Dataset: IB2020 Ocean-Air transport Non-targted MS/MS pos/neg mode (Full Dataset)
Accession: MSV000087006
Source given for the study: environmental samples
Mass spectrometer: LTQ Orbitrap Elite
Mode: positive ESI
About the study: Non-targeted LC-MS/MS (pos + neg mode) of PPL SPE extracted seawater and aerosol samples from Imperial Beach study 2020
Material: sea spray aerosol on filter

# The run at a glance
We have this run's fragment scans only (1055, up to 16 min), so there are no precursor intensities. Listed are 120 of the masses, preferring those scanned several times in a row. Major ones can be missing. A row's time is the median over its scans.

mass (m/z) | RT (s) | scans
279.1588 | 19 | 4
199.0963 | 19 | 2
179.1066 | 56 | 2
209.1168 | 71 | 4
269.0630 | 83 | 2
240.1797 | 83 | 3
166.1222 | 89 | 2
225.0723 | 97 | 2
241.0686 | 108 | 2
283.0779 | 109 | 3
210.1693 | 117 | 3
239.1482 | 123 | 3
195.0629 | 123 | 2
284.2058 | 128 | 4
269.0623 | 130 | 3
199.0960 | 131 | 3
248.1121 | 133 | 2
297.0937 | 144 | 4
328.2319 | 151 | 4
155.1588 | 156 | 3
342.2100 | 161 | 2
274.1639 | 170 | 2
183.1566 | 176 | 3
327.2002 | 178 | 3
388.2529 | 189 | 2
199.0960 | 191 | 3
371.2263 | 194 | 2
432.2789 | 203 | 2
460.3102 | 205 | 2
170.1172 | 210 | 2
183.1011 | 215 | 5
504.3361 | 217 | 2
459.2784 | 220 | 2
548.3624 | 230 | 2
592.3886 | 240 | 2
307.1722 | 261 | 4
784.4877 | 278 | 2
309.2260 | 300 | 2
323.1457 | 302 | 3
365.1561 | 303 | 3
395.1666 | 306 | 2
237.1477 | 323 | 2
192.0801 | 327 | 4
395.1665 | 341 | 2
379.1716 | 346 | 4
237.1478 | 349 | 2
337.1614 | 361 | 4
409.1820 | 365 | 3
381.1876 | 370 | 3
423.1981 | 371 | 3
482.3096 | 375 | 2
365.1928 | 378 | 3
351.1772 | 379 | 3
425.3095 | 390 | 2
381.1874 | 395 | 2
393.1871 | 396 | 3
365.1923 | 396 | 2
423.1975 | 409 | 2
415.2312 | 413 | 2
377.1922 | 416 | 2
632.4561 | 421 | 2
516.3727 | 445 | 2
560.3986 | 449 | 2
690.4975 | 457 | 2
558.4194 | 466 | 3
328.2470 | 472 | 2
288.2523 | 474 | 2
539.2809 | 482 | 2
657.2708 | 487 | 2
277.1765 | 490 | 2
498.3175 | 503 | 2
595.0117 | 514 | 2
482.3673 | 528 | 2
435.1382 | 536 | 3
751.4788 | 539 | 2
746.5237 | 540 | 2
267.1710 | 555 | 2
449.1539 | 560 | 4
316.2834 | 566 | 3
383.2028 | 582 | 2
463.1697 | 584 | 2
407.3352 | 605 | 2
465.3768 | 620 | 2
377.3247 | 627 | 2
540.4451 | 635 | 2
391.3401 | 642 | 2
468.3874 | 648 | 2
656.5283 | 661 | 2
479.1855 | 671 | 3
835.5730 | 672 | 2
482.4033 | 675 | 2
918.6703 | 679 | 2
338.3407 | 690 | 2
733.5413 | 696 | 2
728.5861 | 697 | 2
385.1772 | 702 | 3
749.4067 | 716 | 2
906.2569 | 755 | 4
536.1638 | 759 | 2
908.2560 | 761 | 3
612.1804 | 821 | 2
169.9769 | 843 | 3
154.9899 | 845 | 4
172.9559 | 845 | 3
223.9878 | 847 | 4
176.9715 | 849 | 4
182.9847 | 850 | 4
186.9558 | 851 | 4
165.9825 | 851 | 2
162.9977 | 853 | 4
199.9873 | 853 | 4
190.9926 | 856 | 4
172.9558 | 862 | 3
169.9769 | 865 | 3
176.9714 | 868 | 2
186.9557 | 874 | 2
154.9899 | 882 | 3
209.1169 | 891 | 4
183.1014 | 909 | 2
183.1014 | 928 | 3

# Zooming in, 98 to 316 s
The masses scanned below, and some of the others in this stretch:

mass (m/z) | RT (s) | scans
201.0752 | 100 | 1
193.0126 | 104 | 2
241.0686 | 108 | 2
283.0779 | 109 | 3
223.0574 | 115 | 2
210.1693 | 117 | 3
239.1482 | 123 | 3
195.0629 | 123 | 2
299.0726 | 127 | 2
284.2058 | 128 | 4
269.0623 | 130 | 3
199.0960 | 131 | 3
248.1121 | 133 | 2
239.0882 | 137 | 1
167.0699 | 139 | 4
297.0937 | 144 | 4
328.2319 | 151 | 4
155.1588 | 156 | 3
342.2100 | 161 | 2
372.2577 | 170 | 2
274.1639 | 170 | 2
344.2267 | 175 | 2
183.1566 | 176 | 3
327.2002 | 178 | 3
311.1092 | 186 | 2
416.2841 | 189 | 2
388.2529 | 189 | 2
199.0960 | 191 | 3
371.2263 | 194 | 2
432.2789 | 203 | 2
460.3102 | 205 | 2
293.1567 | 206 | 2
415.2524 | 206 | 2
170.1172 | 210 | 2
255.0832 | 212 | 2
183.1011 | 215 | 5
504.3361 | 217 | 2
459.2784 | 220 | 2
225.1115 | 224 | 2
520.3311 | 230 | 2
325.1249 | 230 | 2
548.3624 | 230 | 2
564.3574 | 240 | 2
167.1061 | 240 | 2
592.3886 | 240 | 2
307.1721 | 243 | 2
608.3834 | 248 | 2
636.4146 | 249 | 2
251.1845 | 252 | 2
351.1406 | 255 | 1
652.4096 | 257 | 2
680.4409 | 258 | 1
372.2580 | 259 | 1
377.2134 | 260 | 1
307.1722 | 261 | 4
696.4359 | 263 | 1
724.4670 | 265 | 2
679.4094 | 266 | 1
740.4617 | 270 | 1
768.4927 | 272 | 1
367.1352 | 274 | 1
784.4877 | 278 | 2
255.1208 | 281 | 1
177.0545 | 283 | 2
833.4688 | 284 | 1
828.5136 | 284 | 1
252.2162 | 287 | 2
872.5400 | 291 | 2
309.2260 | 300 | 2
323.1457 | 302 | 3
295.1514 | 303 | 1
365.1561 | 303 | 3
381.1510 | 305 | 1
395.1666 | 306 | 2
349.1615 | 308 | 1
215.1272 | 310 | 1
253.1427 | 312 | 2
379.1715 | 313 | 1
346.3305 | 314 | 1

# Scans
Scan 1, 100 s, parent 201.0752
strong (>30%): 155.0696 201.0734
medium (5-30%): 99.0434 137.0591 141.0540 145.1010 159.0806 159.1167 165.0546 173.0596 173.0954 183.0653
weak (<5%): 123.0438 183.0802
Composition C9H13O5+; not identified further. (p = 0.98).
Fragment ions:
  m/z 99.0434 C5H7O2+ (C4H6O3 lost)
  m/z 123.0438 C7H7O2+ (C2H6O3 lost)
  m/z 137.0591 C8H9O2+ (CH2O2 + H2O lost)
  m/z 141.0540 C7H9O3+ (C2H4O2 lost)
  m/z 155.0696 C8H11O3+ (CH2O2 lost)
  m/z 165.0546 C9H9O3+ (2 H2O lost)
  m/z 183.0653 C9H11O4+ (H2O lost)
  m/z 201.0734 C9H13O5+ (precursor)

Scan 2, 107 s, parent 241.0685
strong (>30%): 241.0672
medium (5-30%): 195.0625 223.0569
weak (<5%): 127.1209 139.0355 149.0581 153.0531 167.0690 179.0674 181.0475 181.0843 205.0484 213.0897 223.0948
Ion C9H14NaO6+, likely [M+Na]+ of C9H14O6; structure open. (p = 0.92).
Fragment ions:
  m/z 139.0355 C5H8NaO3+ (C4H6O3 lost)
  m/z 149.0581 C9H9O2+
  m/z 153.0531 C8H9O3+
  m/z 167.0690 C9H11O3+
  m/z 179.0674 C8H12NaO3+ (CH2O3 lost)
  m/z 195.0625 C8H12NaO4+ (CH2O2 lost)
  m/z 223.0569 C9H12NaO5+ (H2O lost)
  m/z 241.0672 C9H14NaO6+ (precursor)

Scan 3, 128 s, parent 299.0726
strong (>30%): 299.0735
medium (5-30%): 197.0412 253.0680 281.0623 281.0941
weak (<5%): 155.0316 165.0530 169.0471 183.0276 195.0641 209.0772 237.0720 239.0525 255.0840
Ion C11H16NaO8+, likely [M+Na]+ of C11H16O8; structure open. (p = 0.96).
Fragment ions:
  m/z 155.0316 C5H8NaO4+ (C6H8O4 lost)
  m/z 165.0530 C9H9O3+
  m/z 169.0471 C6H10NaO4+ (C5H6O4 lost)
  m/z 183.0276 C8H7O5+
  m/z 195.0641 C10H11O4+
  m/z 197.0412 C7H10NaO5+ (C4H6O3 lost)
  m/z 209.0772 C9H14NaO4+ (C2H2O4 lost)
  m/z 237.0720 C10H14NaO5+ (CH2O3 lost)
  m/z 239.0525 C9H12NaO6+ (C2H4O2 lost)
  m/z 253.0680 C10H14NaO6+ (CH2O2 lost)
  m/z 281.0623 C11H14NaO7+ (H2O lost)
  m/z 299.0735 C11H16NaO8+ (precursor)

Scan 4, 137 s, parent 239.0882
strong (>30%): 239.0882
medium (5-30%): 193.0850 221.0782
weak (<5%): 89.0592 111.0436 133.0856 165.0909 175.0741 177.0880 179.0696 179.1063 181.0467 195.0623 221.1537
Ion C10H16NaO5+, likely [M+Na]+ of C10H16O5; structure open. (p = 0.96).
Fragment ions:
  m/z 89.0592 C4H9O2+ (C6H7NaO3 lost)
  m/z 111.0436 C6H7O2+ (C4H9NaO3 lost)
  m/z 133.0856 C6H13O3+ (C4H3NaO2 lost)
  m/z 165.0909 C10H13O2+
  m/z 177.0880 C9H14NaO2+ (CH2O3 lost)
  m/z 179.0696 C10H11O3+
  m/z 181.0467 C7H10NaO4+ (C3H6O lost)
  m/z 195.0623 C8H12NaO4+ (C2H4O lost)
  m/z 221.0782 C10H14NaO4+ (H2O lost)
  m/z 239.0882 C10H16NaO5+ (precursor)

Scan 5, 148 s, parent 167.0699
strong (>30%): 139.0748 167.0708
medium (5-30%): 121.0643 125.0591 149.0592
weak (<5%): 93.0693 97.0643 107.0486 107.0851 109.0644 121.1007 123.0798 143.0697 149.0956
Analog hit: Caffeic acid | O=C(O)C=Cc1ccc(O)c(O)c1 | [M+H-H2O]+ | delta +4.0313 | +H4. That gives C9H11O3+. The formula is firmer than the structure.
Fragment ions:
  m/z 93.0693 C7H9+ (C2H2O3 lost)
  m/z 107.0486 C7H7O+ (C2H4O2 lost)
  m/z 121.0643 C8H9O+ (CH2O2 lost)
  m/z 139.0748 C8H11O2+ (CO lost)
  m/z 149.0592 C9H9O2+ (H2O lost)
  m/z 167.0708 C9H11O3+ (precursor)

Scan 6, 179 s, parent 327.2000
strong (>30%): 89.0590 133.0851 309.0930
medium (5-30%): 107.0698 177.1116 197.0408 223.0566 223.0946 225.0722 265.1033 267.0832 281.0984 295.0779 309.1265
Best structure, with high confidence: heptaethylene glycol, OCCOCCOCCOCCOCCOCCOCCO (C14H30O8, [M+H]+). (p = 1.00). Likely class: Organooxygen compounds.
Fragment ions:
  m/z 89.0590 C4H9O2+ (piece *CCOCCO)
  m/z 107.0698 C4H11O3+ (piece *OCCOCCO)
  m/z 133.0851 C6H13O3+ (piece *CCOCCOCCO)
  m/z 177.1116 C8H17O4+ (piece *CCOCCOCCOCCO)
Chance of each structure for C14H30O8 [M+H]+:
  heptaethylene glycol, OCCOCCOCCOCCOCCOCCOCCO, p=100%
  other, p=0%

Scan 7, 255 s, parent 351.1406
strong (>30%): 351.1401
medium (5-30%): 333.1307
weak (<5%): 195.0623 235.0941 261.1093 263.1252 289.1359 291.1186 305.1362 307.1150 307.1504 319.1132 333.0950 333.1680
Ion C16H24NaO7+, likely [M+Na]+ of C16H24O7; structure open. (p = 0.76).
Fragment ions:
  m/z 195.0623 C8H12NaO4+ (C8H12O3 lost)
  m/z 261.1093 C13H18NaO4+ (C3H6O3 lost)
  m/z 263.1252 C13H20NaO4+ (C3H4O3 lost)
  m/z 291.1186 C14H20NaO5+ (C2H4O2 lost)
  m/z 307.1504 C15H24NaO5+ (CO2 lost)
  m/z 319.1132 C15H20NaO6+ (CH4O lost)
  m/z 351.1401 C16H24NaO7+ (precursor)

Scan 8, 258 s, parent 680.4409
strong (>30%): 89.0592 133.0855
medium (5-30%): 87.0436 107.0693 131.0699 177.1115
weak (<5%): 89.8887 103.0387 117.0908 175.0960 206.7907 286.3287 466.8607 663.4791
Ion C30H66NO15+, likely [M+NH4]+ of C30H62O15; structure open. (p = 0.87). Likely class: Organooxygen compounds.
Fragment ions:
  m/z 87.0436 C4H7O2+
  m/z 89.0592 C4H9O2+
  m/z 107.0693 C4H11O3+
  m/z 131.0699 C6H11O3+
  m/z 133.0855 C6H13O3+
  m/z 177.1115 C8H17O4+
Chance of each structure for C30H62O15 [M+NH4]+:
  CCOCCOCCOCCOCCOCCOCCOCCOCCOCCOCCOCCOCCOCCOCCO, p=43%
  OCCOCCOCCOCCOCCOCCOCCCCOCCOCCOCCOCCOCCOCCOCCO, p=17%
  other, p=40%

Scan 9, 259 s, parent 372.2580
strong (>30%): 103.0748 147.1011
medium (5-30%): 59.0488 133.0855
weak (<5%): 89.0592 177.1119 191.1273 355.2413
Likely COCCOCCOCCOCCOCCOCCOCCOC (C16H34O8, [M+NH4]+). (p = 0.79). Likely class: Organooxygen compounds.
Fragment ions:
  m/z 59.0488 C3H7O+
  m/z 103.0748 C5H11O2+ (piece *CCOCCOC)
  m/z 133.0855 C6H13O3+ (piece *COCCOCCOC)
  m/z 147.1011 C7H15O3+ (piece *CCOCCOCCOC)
Chance of each structure for C16H34O8 [M+NH4]+:
  COCCOCCOCCOCCOCCOCCOCCOC, p=79%
  other, p=21%

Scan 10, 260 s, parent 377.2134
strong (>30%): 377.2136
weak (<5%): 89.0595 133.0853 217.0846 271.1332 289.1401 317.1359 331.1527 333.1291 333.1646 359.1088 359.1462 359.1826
Elutes with scan 9, and together they fit one molecule, C16H34O8, as [M+NH4]+ there and [M+Na]+ here. That would make the ion C16H34NaO8+.

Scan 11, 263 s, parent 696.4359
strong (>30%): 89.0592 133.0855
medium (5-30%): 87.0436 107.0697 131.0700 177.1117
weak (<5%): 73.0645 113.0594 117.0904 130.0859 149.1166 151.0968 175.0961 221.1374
Likely HO-PEG15-OH, OCCOCCOCCOCCOCCOCCOCCOCCOCCOCCOCCOCCOCCOCCOCCO (C30H62O16, [M+NH4]+). (p = 0.89). Likely class: Organooxygen compounds.
Fragment ions:
  m/z 87.0436 C4H7O2+
  m/z 89.0592 C4H9O2+ (piece *CCOCCO)
  m/z 107.0697 C4H11O3+ (piece *OCCOCCO)
  m/z 131.0700 C6H11O3+
  m/z 133.0855 C6H13O3+ (piece *CCOCCOCCO)
  m/z 177.1117 C8H17O4+ (piece *CCOCCOCCOCCO)
Chance of each structure for C30H62O16 [M+NH4]+:
  HO-PEG15-OH, OCCOCCOCCOCCOCCOCCOCCOCCOCCOCCOCCOCCOCCOCCOCCO, p=89%
  other, p=11%

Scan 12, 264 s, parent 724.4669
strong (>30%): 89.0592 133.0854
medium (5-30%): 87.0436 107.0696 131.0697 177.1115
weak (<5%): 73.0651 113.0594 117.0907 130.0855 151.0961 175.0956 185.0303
Best ion formula, uncertain: C32H70NO16+. (p = 0.59).
Fragment ions:
  m/z 87.0436 C4H7O2+
  m/z 89.0592 C4H9O2+
  m/z 107.0696 C4H11O3+
  m/z 131.0697 C6H11O3+
  m/z 133.0854 C6H13O3+
  m/z 177.1115 C8H17O4+
Chance of each structure for C32H66O16 [M+NH4]+:
  OCCOCCOCCOCCOCCOCCOCCOCCCCOCCOCCOCCOCCOCCOCCOCCO (in silico), p=11%
  CCOCCOCCOCCOCCOCCOCCOCCOCCOCCOCCOCCOCCOCCOCCOCCO, p=4%
  other, p=85%

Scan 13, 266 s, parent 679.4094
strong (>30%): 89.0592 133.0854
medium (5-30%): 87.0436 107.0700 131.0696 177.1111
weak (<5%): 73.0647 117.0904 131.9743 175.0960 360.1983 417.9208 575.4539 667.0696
Comes out with scan 11, and together they fit one molecule, C30H62O16, as [M+NH4]+ there and [M+H]+ here. Likely HO-PEG15-OH, OCCOCCOCCOCCOCCOCCOCCOCCOCCOCCOCCOCCOCCOCCOCCO (C30H62O16, [M+H]+). (p = 0.86). Likely class: Organooxygen compounds.
Fragment ions:
  m/z 87.0436 C4H7O2+
  m/z 89.0592 C4H9O2+ (piece *CCOCCO)
  m/z 107.0700 C4H11O3+ (piece *OCCOCCO)
  m/z 131.0696 C6H11O3+
  m/z 133.0854 C6H13O3+ (piece *CCOCCOCCO)
  m/z 177.1111 C8H17O4+ (piece *CCOCCOCCOCCO)
Chance of each structure for C30H62O16 [M+H]+:
  HO-PEG15-OH, OCCOCCOCCOCCOCCOCCOCCOCCOCCOCCOCCOCCOCCOCCOCCO, p=86%
  other, p=14%

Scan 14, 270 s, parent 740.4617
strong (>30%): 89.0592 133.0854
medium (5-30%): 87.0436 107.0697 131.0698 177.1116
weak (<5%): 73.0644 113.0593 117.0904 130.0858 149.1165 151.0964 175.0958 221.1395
Likely HO-PEG16-OH, OCCOCCOCCOCCOCCOCCOCCOCCOCCOCCOCCOCCOCCOCCOCCOCCO (C32H66O17, [M+NH4]+). (p = 0.84). Likely class: Organooxygen compounds.
Fragment ions:
  m/z 87.0436 C4H7O2+
  m/z 89.0592 C4H9O2+ (piece *CCOCCO)
  m/z 107.0697 C4H11O3+ (piece *OCCOCCO)
  m/z 131.0698 C6H11O3+
  m/z 133.0854 C6H13O3+ (piece *CCOCCOCCO)
  m/z 177.1116 C8H17O4+ (piece *CCOCCOCCOCCO)
Chance of each structure for C32H66O17 [M+NH4]+:
  HO-PEG16-OH, OCCOCCOCCOCCOCCOCCOCCOCCOCCOCCOCCOCCOCCOCCOCCOCCO, p=84%
  other, p=16%

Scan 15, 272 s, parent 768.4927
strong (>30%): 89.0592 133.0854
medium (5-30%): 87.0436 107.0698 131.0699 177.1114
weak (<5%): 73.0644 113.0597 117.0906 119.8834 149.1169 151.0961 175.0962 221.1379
Ion C34H74NO17+, likely [M+NH4]+ of C34H70O17; structure open. (p = 0.90). Likely class: Organooxygen compounds.
Fragment ions:
  m/z 87.0436 C4H7O2+
  m/z 89.0592 C4H9O2+
  m/z 107.0698 C4H11O3+
  m/z 131.0699 C6H11O3+
  m/z 133.0854 C6H13O3+
  m/z 177.1114 C8H17O4+
Chance of each structure for C34H70O17 [M+NH4]+:
  CCC(CO)(COCCOCCOCCOCCOCCOCCOCCO)COCCOCCOCCOCCOCCOCCOCCO (in silico), p=7%
  CCC(COCCOCCOCCOCCO)(COCCOCCOCCOCCOCCO)COCCOCCOCCOCCOCCO (in silico), p=4%
  other, p=89%

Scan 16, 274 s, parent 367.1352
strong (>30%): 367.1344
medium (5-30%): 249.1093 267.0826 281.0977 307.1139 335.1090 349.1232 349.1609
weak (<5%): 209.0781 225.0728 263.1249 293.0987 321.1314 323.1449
Ion C16H24NaO8+, likely [M+Na]+ of C16H24O8; structure open. (p = 0.88).
Fragment ions:
  m/z 209.0781 C9H14NaO4+ (C7H10O4 lost)
  m/z 225.0728 C9H14NaO5+ (C7H10O3 lost)
  m/z 249.1093 C12H18NaO4+ (C4H6O4 lost)
  m/z 263.1249 C13H20NaO4+ (C3H4O4 lost)
  m/z 267.0826 C11H16NaO6+ (C5H8O2 lost)
  m/z 281.0977 C12H18NaO6+ (C4H6O2 lost)
  m/z 293.0987 C13H18NaO6+ (C3H6O2 lost)
  m/z 307.1139 C14H20NaO6+ (C2H4O2 lost)
  m/z 323.1449 C15H24NaO6+ (CO2 lost)
  m/z 335.1090 C15H20NaO7+ (CH4O lost)
  m/z 367.1344 C16H24NaO8+ (precursor)

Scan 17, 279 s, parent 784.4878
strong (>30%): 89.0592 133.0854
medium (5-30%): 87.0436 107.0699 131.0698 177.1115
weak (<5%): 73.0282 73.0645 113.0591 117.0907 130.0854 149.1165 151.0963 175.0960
Likely HO-PEG17-OH, OCCOCCOCCOCCOCCOCCOCCOCCOCCOCCOCCOCCOCCOCCOCCOCCOCCO (C34H70O18, [M+NH4]+). (p = 0.87). Likely class: Organooxygen compounds.
Fragment ions:
  m/z 87.0436 C4H7O2+
  m/z 89.0592 C4H9O2+ (piece *CCOCCO)
  m/z 107.0699 C4H11O3+ (piece *OCCOCCO)
  m/z 131.0698 C6H11O3+
  m/z 133.0854 C6H13O3+ (piece *CCOCCOCCO)
  m/z 177.1115 C8H17O4+ (piece *CCOCCOCCOCCO)
Chance of each structure for C34H70O18 [M+NH4]+:
  HO-PEG17-OH, OCCOCCOCCOCCOCCOCCOCCOCCOCCOCCOCCOCCOCCOCCOCCOCCOCCO, p=87%
  other, p=13%

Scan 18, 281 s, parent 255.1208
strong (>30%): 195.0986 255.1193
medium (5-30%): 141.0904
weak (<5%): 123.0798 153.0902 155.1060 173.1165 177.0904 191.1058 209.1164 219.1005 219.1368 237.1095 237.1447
Best ion formula, uncertain: C11H20NaO5+. (p = 0.69).
Fragment ions:
  m/z 123.0798 C8H11O+
  m/z 141.0904 C8H13O2+ (C3H7NaO3 lost)
  m/z 155.1060 C9H15O2+ (C2H5NaO3 lost)
  m/z 173.1165 C9H17O3+ (C2H3NaO2 lost)
  m/z 177.0904 C11H13O2+
  m/z 195.0986 C9H16NaO3+ (C2H4O2 lost)
  m/z 237.1095 C11H18NaO4+ (H2O lost)
  m/z 255.1193 C11H20NaO5+ (precursor)

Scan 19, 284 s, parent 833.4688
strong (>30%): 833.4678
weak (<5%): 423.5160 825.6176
Best ion formula, uncertain: C36H74NaO19+. This ion alone may not settle the call.

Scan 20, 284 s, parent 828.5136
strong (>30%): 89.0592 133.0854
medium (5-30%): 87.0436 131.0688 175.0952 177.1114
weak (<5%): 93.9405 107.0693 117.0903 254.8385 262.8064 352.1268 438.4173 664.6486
[M+NH4]+ of C36H74O19; best candidate, uncertain: OCCOCCOCCOCCOCCOCCOCCOCCOCCOCCOCCOCCOCCOCCOCCOCCOCCOCCO. (p = 0.69). Likely class: Organooxygen compounds.
Fragment ions:
  m/z 87.0436 C4H7O2+
  m/z 89.0592 C4H9O2+
  m/z 107.0693 C4H11O3+
  m/z 117.0903 C6H13O2+
  m/z 131.0688 C6H11O3+
  m/z 133.0854 C6H13O3+
  m/z 175.0952 C8H15O4+
  m/z 177.1114 C8H17O4+
Chance of each structure for C36H74O19 [M+NH4]+:
  OCCOCCOCCOCCOCCOCCOCCOCCOCCOCCOCCOCCOCCOCCOCCOCCOCCOCCO, p=69%
  other, p=31%

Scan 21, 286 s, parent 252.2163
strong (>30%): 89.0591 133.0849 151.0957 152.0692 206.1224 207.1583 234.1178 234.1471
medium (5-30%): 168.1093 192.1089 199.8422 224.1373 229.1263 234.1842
Best ion formula, uncertain: C12H30NO4+.

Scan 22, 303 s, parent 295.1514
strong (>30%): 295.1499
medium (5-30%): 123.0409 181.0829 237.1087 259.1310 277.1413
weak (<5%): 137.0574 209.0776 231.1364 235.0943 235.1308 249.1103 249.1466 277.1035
Best ion formula, uncertain: C14H24NaO5+. This scan alone may not settle the call. (p = 0.67).
Fragment ions:
  m/z 123.0409 C5H8NaO2+ (C9H16O3 lost)
  m/z 137.0574 C6H10NaO2+ (C8H14O3 lost)
  m/z 181.0829 C8H14NaO3+ (C6H10O2 lost)
  m/z 209.0776 C9H14NaO4+ (C5H10O lost)
  m/z 237.1087 C11H18NaO4+ (C3H6O lost)
  m/z 295.1499 C14H24NaO5+ (precursor)

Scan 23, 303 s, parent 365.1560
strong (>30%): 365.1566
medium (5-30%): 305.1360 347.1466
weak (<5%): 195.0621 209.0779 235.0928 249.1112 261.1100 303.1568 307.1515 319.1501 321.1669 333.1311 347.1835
Ion C17H26NaO7+, likely [M+Na]+ of C17H26O7; structure open.

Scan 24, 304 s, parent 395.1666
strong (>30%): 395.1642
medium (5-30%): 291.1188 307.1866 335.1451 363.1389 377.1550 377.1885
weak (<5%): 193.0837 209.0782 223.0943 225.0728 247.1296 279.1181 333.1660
Ion C18H28NaO8+, likely [M+Na]+ of C18H28O8; structure open. (p = 0.75).
Fragment ions:
  m/z 193.0837 C9H14NaO3+
  m/z 209.0782 C9H14NaO4+ (C9H14O4 lost)
  m/z 225.0728 C9H14NaO5+ (C9H14O3 lost)
  m/z 247.1296 C13H20NaO3+ (C5H8O5 lost)
  m/z 279.1181 C13H20NaO5+ (C5H8O3 lost)
  m/z 291.1188 C14H20NaO5+ (C4H8O3 lost)
  m/z 307.1866 C16H28NaO4+ (C2O4 lost)
  m/z 333.1660 C17H26NaO5+ (CH2O3 lost)
  m/z 335.1451 C16H24NaO6+ (C2H4O2 lost)
  m/z 363.1389 C17H24NaO7+ (CH4O lost)
  m/z 377.1550 C18H26NaO7+ (H2O lost)
  m/z 395.1642 C18H28NaO8+ (precursor)

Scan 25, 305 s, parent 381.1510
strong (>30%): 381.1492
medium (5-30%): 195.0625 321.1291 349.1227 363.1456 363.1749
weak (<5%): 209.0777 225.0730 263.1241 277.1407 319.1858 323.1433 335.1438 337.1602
Ion C17H26NaO8+, likely [M+Na]+ of C17H26O8; structure open. (p = 0.80).
Fragment ions:
  m/z 195.0625 C8H12NaO4+ (C9H14O4 lost)
  m/z 209.0777 C9H14NaO4+ (C8H12O4 lost)
  m/z 225.0730 C9H14NaO5+ (C8H12O3 lost)
  m/z 263.1241 C13H20NaO4+ (C4H6O4 lost)
  m/z 277.1407 C14H22NaO4+ (C3H4O4 lost)
  m/z 321.1291 C15H22NaO6+ (C2H4O2 lost)
  m/z 337.1602 C16H26NaO6+ (CO2 lost)
  m/z 381.1492 C17H26NaO8+ (precursor)

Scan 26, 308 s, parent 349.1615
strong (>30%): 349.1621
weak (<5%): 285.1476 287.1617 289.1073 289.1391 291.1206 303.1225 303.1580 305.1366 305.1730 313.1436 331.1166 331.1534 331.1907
Ion C17H26NaO6+, likely [M+Na]+ of C17H26O6; structure open.

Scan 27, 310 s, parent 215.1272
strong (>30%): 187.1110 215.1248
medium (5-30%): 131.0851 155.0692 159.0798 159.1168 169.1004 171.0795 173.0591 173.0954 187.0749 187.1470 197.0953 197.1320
Best ion formula, uncertain: C11H19O4+. This ion alone may not settle the call.

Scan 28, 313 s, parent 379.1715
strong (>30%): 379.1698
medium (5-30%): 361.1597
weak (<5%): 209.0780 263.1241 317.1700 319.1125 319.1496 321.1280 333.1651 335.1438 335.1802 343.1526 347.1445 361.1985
Ion C18H28NaO7+, likely [M+Na]+ of C18H28O7; structure open. (p = 0.79).
Fragment ions:
  m/z 209.0780 C9H14NaO4+ (C9H14O3 lost)
  m/z 263.1241 C13H20NaO4+ (C5H8O3 lost)
  m/z 317.1700 C17H26NaO4+ (CH2O3 lost)
  m/z 319.1496 C16H24NaO5+ (C2H4O2 lost)
  m/z 333.1651 C17H26NaO5+ (CH2O2 lost)
  m/z 347.1445 C17H24NaO6+ (CH4O lost)
  m/z 361.1597 C18H26NaO6+ (H2O lost)
  m/z 379.1698 C18H28NaO7+ (precursor)

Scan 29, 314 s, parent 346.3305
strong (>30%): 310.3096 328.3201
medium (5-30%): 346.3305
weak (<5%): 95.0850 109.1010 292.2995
Ion C20H44NO3+, likely [M+H]+ of C20H43NO3; structure open. (p = 0.98).
Fragment ions:
  m/z 310.3096 C20H40NO+ (2 H2O lost)
  m/z 328.3201 C20H42NO2+ (H2O lost)
  m/z 346.3305 C20H44NO3+ (precursor)

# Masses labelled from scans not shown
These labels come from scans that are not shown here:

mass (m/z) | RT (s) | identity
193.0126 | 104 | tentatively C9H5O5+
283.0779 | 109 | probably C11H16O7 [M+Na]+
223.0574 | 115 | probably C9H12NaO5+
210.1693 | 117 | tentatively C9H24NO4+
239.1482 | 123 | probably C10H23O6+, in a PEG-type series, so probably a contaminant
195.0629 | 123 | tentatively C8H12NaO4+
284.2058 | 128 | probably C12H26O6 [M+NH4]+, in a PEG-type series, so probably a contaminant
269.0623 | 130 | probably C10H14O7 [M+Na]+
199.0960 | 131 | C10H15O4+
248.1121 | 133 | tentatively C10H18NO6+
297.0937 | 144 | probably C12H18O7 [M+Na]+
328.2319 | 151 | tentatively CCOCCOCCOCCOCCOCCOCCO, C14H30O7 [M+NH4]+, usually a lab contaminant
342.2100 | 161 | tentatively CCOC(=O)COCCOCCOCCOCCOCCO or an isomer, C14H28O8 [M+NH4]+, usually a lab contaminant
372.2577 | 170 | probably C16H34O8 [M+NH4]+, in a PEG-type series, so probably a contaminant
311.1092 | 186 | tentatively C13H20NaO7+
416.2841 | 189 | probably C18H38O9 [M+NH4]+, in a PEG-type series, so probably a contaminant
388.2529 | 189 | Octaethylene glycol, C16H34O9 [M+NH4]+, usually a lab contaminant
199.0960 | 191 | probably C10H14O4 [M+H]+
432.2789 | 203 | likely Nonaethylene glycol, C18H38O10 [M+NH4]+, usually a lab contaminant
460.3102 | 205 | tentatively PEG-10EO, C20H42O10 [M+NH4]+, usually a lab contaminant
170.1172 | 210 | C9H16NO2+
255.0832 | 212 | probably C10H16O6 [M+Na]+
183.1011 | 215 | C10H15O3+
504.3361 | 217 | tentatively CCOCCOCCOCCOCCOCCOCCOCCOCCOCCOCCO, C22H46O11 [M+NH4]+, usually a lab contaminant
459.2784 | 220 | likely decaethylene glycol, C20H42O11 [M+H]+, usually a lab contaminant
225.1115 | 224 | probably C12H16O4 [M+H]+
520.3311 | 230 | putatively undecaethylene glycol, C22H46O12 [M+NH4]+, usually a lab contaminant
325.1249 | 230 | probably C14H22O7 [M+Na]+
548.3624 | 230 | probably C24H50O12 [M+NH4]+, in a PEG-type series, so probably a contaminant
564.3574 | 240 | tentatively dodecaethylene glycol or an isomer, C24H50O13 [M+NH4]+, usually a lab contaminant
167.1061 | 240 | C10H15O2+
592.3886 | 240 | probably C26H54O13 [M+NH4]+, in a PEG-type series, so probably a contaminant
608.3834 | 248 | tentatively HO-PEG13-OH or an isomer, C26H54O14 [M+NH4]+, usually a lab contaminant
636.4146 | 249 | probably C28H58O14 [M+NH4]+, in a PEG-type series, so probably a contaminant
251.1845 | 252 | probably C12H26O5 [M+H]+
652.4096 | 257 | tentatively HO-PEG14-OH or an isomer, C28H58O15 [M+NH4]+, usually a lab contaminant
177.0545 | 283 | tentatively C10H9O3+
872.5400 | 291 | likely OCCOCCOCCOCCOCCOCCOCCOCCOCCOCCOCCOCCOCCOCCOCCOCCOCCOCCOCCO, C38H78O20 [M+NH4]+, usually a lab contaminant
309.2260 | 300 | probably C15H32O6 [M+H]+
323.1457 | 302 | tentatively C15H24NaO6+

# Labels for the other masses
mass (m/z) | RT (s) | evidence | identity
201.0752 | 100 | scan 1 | C9H13O5+
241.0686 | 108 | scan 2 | probably C9H14O6 [M+Na]+
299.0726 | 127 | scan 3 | probably C11H16O8 [M+Na]+
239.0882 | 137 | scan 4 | probably C10H16O5 [M+Na]+
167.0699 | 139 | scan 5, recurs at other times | C9H11O3+ (perhaps background, or a peak's tail)
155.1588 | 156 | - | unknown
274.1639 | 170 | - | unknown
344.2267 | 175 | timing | probably [M+NH4]+ of the molecule that gives 327.2002 (heptaethylene glycol), usually a lab contaminant
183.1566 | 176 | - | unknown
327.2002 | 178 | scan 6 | heptaethylene glycol, C14H30O8 [M+H]+, usually a lab contaminant
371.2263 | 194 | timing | probably [M+H]+ of the molecule that gives 388.2529 (Octaethylene glycol), usually a lab contaminant
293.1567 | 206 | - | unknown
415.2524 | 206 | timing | probably [M+H]+ of the molecule that gives 432.2789 (likely Nonaethylene glycol), usually a lab contaminant
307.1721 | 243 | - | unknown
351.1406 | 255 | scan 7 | probably C16H24O7 [M+Na]+
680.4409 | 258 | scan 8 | probably C30H62O15 [M+NH4]+, in a PEG-type series, so probably a contaminant
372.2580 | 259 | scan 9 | likely COCCOCCOCCOCCOCCOCCOCCOC, C16H34O8 [M+NH4]+, usually a lab contaminant
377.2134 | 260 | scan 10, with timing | probably [M+Na]+ of the molecule that gives 372.2580 (likely COCCOCCOCCOCCOCCOCCOCCOC), usually a lab contaminant
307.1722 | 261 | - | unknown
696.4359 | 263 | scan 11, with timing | probably [M+NH4]+ of the molecule that gives 679.4094 (likely HO-PEG15-OH), usually a lab contaminant
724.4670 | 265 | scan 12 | tentatively C32H70NO16+, in a PEG-type series, so probably a contaminant
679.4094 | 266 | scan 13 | likely HO-PEG15-OH, C30H62O16 [M+H]+, usually a lab contaminant
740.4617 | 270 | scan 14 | likely HO-PEG16-OH, C32H66O17 [M+NH4]+, usually a lab contaminant
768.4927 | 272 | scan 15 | probably C34H70O17 [M+NH4]+, in a PEG-type series, so probably a contaminant
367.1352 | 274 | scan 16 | probably C16H24O8 [M+Na]+
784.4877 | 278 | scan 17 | likely HO-PEG17-OH, C34H70O18 [M+NH4]+, usually a lab contaminant
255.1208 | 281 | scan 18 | tentatively C11H20NaO5+
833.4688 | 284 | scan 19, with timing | probably [M+Na]+ of the molecule that gives 828.5136 (C36H74O19), usually a lab contaminant
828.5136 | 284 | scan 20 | tentatively OCCOCCOCCOCCOCCOCCOCCOCCOCCOCCOCCOCCOCCOCCOCCOCCOCCOCCO, C36H74O19 [M+NH4]+, usually a lab contaminant
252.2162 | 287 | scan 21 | tentatively C12H30NO4+
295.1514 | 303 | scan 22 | tentatively C14H24NaO5+
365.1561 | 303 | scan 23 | probably C17H26O7 [M+Na]+
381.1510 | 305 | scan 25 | probably C17H26O8 [M+Na]+
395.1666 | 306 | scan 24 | probably C18H28O8 [M+Na]+
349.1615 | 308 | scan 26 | probably C17H26O6 [M+Na]+
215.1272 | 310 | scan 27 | tentatively C11H19O4+
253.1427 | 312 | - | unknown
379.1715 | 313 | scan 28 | probably C18H28O7 [M+Na]+
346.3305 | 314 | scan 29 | probably C20H43NO3 [M+H]+

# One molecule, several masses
- At 178 s, 2 masses probably come from one molecule, heptaethylene glycol (C14H30O8), usually a lab contaminant: 327.2002 [M+H]+ and 344.2267 [M+NH4]+.
- At 189 s, 2 masses probably come from one molecule, Octaethylene glycol (C16H34O9), usually a lab contaminant: 388.2529 [M+NH4]+ and 371.2263 [M+H]+.
- At 203 s, 2 masses probably come from one molecule, likely Nonaethylene glycol (C18H38O10), usually a lab contaminant: 432.2789 [M+NH4]+ and 415.2524 [M+H]+.
- At 259 s, 2 masses probably come from one molecule, likely COCCOCCOCCOCCOCCOCCOCCOC (C16H34O8), usually a lab contaminant: 372.2580 [M+NH4]+ and 377.2134 [M+Na]+.
- At 266 s, 2 masses probably come from one molecule, likely HO-PEG15-OH (C30H62O16), usually a lab contaminant: 679.4094 [M+H]+ and 696.4359 [M+NH4]+.
- At 284 s, 2 masses probably come from one molecule, tentatively OCCOCCOCCOCCOCCOCCOCCOCCOCCOCCOCCOCCOCCOCCOCCOCCOCCOCCO (C36H74O19), usually a lab contaminant: 828.5136 [M+NH4]+ and 833.4688 [M+Na]+.